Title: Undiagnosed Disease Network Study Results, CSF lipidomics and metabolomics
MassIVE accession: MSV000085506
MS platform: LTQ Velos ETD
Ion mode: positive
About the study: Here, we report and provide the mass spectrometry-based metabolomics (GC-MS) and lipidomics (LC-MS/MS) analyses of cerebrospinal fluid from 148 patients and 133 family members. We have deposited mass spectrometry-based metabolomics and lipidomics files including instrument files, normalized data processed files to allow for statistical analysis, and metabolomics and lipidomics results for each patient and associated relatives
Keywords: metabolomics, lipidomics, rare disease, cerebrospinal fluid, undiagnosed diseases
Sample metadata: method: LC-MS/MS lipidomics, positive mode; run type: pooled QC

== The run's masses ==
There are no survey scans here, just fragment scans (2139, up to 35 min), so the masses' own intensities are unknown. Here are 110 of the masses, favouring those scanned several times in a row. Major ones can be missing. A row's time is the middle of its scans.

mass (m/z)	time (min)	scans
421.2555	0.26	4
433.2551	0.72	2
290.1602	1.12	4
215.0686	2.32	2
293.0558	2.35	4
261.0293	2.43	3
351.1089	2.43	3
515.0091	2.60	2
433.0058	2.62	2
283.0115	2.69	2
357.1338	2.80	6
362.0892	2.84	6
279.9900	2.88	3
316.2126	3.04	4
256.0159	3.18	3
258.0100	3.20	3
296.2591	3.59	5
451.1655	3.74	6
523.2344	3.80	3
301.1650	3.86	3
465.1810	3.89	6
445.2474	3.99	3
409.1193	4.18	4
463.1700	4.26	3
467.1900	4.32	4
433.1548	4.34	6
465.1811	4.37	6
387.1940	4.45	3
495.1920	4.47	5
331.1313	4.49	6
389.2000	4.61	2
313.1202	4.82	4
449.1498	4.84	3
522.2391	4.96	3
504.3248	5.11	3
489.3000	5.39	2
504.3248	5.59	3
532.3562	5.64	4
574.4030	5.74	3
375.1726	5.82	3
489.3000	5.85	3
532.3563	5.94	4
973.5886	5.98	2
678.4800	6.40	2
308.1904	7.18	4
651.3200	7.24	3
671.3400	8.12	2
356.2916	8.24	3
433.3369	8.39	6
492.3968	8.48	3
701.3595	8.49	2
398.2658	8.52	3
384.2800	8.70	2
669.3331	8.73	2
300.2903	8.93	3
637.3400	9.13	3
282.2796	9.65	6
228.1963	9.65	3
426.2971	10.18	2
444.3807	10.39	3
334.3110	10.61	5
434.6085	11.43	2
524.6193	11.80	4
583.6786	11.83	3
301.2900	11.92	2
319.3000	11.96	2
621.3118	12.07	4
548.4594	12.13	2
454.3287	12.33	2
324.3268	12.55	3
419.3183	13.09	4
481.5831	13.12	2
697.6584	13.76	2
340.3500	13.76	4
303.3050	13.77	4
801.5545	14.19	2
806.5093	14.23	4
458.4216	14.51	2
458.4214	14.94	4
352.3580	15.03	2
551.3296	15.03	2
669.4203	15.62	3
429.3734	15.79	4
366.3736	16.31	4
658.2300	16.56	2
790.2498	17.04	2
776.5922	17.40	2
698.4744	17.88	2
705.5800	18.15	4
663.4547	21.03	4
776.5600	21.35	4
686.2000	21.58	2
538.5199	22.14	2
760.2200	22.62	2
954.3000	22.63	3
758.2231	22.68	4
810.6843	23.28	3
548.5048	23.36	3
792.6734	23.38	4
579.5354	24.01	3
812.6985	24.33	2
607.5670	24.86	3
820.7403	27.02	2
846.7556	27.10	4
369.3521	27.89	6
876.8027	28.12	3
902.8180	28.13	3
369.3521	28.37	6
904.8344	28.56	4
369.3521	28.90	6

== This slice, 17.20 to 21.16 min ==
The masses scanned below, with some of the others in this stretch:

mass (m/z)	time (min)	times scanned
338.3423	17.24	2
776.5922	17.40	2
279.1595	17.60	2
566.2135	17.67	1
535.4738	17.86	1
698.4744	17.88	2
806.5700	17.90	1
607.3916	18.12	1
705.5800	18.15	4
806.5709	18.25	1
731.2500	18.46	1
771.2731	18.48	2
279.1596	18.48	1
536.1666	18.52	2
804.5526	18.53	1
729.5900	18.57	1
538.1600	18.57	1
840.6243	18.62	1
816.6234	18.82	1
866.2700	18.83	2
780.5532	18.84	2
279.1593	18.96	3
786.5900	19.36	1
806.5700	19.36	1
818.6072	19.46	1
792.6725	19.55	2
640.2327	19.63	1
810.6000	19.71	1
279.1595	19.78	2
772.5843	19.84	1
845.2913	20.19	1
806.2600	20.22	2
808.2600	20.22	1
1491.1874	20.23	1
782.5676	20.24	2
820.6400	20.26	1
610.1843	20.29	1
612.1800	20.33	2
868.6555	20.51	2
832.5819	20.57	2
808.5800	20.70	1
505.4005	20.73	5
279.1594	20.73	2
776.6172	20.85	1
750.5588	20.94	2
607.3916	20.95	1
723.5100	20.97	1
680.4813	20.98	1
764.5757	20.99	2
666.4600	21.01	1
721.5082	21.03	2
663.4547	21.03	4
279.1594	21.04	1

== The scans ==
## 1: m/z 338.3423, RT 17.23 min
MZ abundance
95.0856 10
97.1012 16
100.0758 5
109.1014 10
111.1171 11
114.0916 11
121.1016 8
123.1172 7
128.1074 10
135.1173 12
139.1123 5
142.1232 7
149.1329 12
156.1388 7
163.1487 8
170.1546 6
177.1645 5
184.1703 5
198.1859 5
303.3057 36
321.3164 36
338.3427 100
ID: Fragments: 321.3164 C22H41O+, 303.3057 C22H39+, 135.1173 C10H15+, 97.1012 C7H13+. FA 22:1 amide, C22H43NO, [M+H]+ (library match). The chain is known only by its carbons and double bonds.

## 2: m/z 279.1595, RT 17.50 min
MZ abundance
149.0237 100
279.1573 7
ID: Ion C16H23O4+, likely [M+H]+ of C16H22O4; structure open. Class: Benzene and substituted derivatives.
Possible structures for C16H22O4 [M+H]+ (probability): Dibutyl phthalate, CCCCOC(=O)c1ccccc1C(=O)OCCCC 0.47; Diisobutyl phthalate, CC(C)COC(=O)c1ccccc1C(=O)OCC(C)C 0.07; Octyl hydrogen phthalate, CCCCCCCCOC(=O)c1ccccc1C(=O)O 0.06; not listed 0.40

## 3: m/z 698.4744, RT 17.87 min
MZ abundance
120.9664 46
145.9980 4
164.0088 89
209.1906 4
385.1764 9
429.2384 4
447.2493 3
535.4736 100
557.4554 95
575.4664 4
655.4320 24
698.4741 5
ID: Ion C36H70NNaO8P+, likely [M+Na]+ of C36H70NO8P; structure open. Class: Glycerophospholipids.

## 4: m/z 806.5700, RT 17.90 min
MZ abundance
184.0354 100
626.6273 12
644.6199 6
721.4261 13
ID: Best ion formula, uncertain: C46H81NO8P+. Another ion of the same compound would help confirm this.

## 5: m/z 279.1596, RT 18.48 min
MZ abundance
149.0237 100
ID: Ion C16H23O4+, likely [M+H]+ of C16H22O4; structure open. Class: Benzene and substituted derivatives.
Possible structures for C16H22O4 [M+H]+ (probability): Dibutyl phthalate, CCCCOC(=O)c1ccccc1C(=O)OCCCC 0.47; Diisobutyl phthalate, CC(C)COC(=O)c1ccccc1C(=O)OCC(C)C 0.06; Octyl hydrogen phthalate, CCCCCCCCOC(=O)c1ccccc1C(=O)O 0.05; not listed 0.42

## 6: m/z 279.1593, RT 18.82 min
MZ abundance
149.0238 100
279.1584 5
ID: Ion C16H23O4+, likely [M+H]+ of C16H22O4; structure open. Class: Benzene and substituted derivatives.
Possible structures for C16H22O4 [M+H]+ (probability): Dibutyl phthalate, CCCCOC(=O)c1ccccc1C(=O)OCCCC 0.30; Octyl hydrogen phthalate, CCCCCCCCOC(=O)c1ccccc1C(=O)O 0.07; Diisobutyl phthalate, CC(C)COC(=O)c1ccccc1C(=O)OCC(C)C 0.06; not listed 0.57

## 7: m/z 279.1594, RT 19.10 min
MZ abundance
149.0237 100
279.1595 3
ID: Ion C16H23O4+, likely [M+H]+ of C16H22O4; structure open.

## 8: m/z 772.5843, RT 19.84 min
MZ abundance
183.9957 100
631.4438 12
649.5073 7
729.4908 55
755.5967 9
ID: Ion C43H83NO8P+, likely [M+H]+ of C43H82NO8P; structure open. A better scan would help confirm this.

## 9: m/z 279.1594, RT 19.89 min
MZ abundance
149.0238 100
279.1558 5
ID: Ion C16H23O4+, likely [M+H]+ of C16H22O4; structure open.
Possible structures for C16H22O4 [M+H]+ (probability): Dibutyl phthalate, CCCCOC(=O)c1ccccc1C(=O)OCCCC 0.27; Octyl hydrogen phthalate, CCCCCCCCOC(=O)c1ccccc1C(=O)O 0.06; Diisobutyl phthalate, CC(C)COC(=O)c1ccccc1C(=O)OCC(C)C 0.06; not listed 0.61

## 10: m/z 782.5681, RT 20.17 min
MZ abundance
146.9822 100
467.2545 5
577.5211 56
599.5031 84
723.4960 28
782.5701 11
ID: Lipid PC 34:1 (C42H82NO8P, [M+Na]+); chains and positions are not fixed.

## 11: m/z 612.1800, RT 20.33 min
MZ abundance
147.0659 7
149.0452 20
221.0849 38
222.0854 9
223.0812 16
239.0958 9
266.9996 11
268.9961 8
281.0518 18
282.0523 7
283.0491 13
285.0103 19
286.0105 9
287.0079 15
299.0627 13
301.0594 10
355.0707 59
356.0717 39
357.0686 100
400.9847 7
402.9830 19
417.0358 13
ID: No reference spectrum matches. Formula: undetermined. Fragments with one fitting formula: 149.0452 C5H9O5+, 147.0659 C6H11O4+.

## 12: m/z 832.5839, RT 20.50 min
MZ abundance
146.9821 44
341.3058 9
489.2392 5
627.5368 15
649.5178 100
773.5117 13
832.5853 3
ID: Tentatively the lipid PC 38:4 (C46H84NO8P, [M+Na]+).

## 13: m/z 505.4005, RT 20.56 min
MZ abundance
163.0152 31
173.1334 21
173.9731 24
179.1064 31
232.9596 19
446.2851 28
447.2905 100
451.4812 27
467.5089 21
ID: Best ion formula, uncertain: C30H53N2O4+. A better scan would help confirm this.

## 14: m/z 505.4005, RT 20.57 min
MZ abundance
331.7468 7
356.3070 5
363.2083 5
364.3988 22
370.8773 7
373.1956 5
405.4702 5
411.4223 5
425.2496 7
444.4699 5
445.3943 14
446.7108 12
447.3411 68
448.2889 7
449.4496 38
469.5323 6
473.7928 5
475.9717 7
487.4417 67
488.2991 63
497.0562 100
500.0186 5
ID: Best ion formula, uncertain: C30H53N2O4+. A better scan would help confirm this. Some main peaks are unassigned, so the spectrum may be mixed.

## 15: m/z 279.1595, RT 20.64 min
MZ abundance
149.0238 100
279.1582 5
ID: Ion C16H23O4+, likely [M+H]+ of C16H22O4; structure open. Class: Benzene and substituted derivatives.
Possible structures for C16H22O4 [M+H]+ (probability): Dibutyl phthalate, CCCCOC(=O)c1ccccc1C(=O)OCCCC 0.47; Diisobutyl phthalate, CC(C)COC(=O)c1ccccc1C(=O)OCC(C)C 0.08; Octyl hydrogen phthalate, CCCCCCCCOC(=O)c1ccccc1C(=O)O 0.06; not listed 0.39

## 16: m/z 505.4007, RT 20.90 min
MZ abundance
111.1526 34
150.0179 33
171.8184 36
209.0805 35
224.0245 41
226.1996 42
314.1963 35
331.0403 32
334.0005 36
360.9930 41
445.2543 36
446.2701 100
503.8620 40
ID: Best ion formula, uncertain: C30H53N2O4+. A better scan would help confirm this.

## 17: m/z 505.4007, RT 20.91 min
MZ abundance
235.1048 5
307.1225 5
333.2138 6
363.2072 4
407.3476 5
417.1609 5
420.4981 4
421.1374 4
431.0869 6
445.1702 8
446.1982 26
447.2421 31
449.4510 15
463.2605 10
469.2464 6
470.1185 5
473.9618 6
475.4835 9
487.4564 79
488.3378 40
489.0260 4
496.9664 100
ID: Best ion formula, uncertain: C30H53N2O4+. A better scan would help confirm this.

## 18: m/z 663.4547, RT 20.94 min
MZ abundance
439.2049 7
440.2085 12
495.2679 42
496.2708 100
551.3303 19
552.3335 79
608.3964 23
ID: Fragments: 551.3303 C34H48O4P+, 495.2679 C30H40O4P+, 439.2049 C26H32O4P+. [M+H]+ of C42H63O4P, probably Tris(2,4-di-tert-butylphenyl)phosphate, CC(C)(C)c1ccc(OP(=O)(Oc2ccc(C(C)(C)C)cc2C(C)(C)C)Oc2ccc(C(C)(C)C)cc2C(C)(C)C)c(C(C)(C)C)c1.

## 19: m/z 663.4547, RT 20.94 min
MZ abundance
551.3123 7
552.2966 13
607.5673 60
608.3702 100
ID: Ion formula C42H64O4P+; adduct and structure open. A better scan would help confirm this. Some main peaks are unassigned, so the spectrum may be mixed.

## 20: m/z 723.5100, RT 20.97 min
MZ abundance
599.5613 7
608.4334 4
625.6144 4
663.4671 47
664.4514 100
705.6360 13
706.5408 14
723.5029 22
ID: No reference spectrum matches. Ranked ion formulas (unconfirmed): C47H67N2O4+, score 0.16.

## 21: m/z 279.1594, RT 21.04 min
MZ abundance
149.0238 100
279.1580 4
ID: Ion C16H23O4+, likely [M+H]+ of C16H22O4; structure open. Class: Benzene and substituted derivatives.
Possible structures for C16H22O4 [M+H]+ (probability): Dibutyl phthalate, CCCCOC(=O)c1ccccc1C(=O)OCCCC 0.30; Octyl hydrogen phthalate, CCCCCCCCOC(=O)c1ccccc1C(=O)O 0.07; Diisobutyl phthalate, CC(C)COC(=O)c1ccccc1C(=O)OCC(C)C 0.07; not listed 0.56

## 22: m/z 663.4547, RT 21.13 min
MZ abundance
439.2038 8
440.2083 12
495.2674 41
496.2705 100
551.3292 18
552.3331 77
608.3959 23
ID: [M+H]+ of C42H63O4P, probably Tris(2,4-di-tert-butylphenyl)phosphate, CC(C)(C)c1ccc(OP(=O)(Oc2ccc(C(C)(C)C)cc2C(C)(C)C)Oc2ccc(C(C)(C)C)cc2C(C)(C)C)c(C(C)(C)C)c1.

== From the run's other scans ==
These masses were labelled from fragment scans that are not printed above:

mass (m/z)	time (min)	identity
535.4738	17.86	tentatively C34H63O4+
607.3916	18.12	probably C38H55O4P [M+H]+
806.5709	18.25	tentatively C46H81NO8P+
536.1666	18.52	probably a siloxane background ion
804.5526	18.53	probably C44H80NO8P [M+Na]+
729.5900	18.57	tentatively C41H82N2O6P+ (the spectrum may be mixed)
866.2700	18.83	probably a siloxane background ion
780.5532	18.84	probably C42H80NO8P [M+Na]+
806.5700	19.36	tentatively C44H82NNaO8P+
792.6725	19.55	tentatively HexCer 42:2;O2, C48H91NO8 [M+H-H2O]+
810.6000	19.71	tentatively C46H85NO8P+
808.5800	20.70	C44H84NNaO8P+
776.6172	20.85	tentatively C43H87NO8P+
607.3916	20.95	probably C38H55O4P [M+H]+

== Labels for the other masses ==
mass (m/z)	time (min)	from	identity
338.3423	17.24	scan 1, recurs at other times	putatively FA 22:1 amide, C22H43NO [M+H]+, usually a lab contaminant (perhaps background, or a peak's tail)
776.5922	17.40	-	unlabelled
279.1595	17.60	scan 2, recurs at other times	probably C16H22O4 [M+H]+ (perhaps background, or a peak's tail)
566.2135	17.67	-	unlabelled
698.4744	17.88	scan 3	probably C36H70NO8P [M+Na]+
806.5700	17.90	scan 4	tentatively C46H81NO8P+
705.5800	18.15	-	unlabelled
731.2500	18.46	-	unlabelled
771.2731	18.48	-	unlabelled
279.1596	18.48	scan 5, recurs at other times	probably C16H22O4 [M+H]+ (perhaps background, or a peak's tail)
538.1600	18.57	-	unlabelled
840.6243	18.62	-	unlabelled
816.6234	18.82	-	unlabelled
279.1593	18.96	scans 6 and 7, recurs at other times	probably C16H22O4 [M+H]+ (perhaps background, or a peak's tail)
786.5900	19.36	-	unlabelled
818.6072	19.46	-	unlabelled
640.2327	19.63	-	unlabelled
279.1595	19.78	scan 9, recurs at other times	probably C16H22O4 [M+H]+ (perhaps background, or a peak's tail)
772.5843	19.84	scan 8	probably C43H82NO8P [M+H]+
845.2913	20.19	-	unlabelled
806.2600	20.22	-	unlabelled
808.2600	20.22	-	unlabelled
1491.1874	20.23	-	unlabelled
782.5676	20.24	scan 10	PC 34:1, C42H82NO8P [M+Na]+
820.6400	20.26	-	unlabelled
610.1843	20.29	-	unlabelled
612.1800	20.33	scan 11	unlabelled
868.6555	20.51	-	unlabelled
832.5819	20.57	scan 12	tentatively PC 38:4, C46H84NO8P [M+Na]+
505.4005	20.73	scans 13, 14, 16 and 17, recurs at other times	tentatively C30H53N2O4+ (perhaps background, or a peak's tail)
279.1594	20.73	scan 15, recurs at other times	probably C16H22O4 [M+H]+ (perhaps background, or a peak's tail)
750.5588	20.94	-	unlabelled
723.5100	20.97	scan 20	unlabelled
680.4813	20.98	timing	probably [M+NH4]+ of the molecule that gives 663.4547 (likely Tris(2,4-di-tert-butylphenyl)phosphate), usually a lab contaminant
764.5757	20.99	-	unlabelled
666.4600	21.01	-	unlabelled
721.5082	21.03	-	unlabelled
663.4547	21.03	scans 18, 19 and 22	likely Tris(2,4-di-tert-butylphenyl)phosphate, C42H63O4P [M+H]+, usually a lab contaminant
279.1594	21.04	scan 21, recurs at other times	probably C16H22O4 [M+H]+ (perhaps background, or a peak's tail)

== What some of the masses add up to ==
- At 21.03 min, 2 masses probably come from one molecule, likely Tris(2,4-di-tert-butylphenyl)phosphate (C42H63O4P), usually a lab contaminant: 663.4547 [M+H]+ and 680.4813 [M+NH4]+.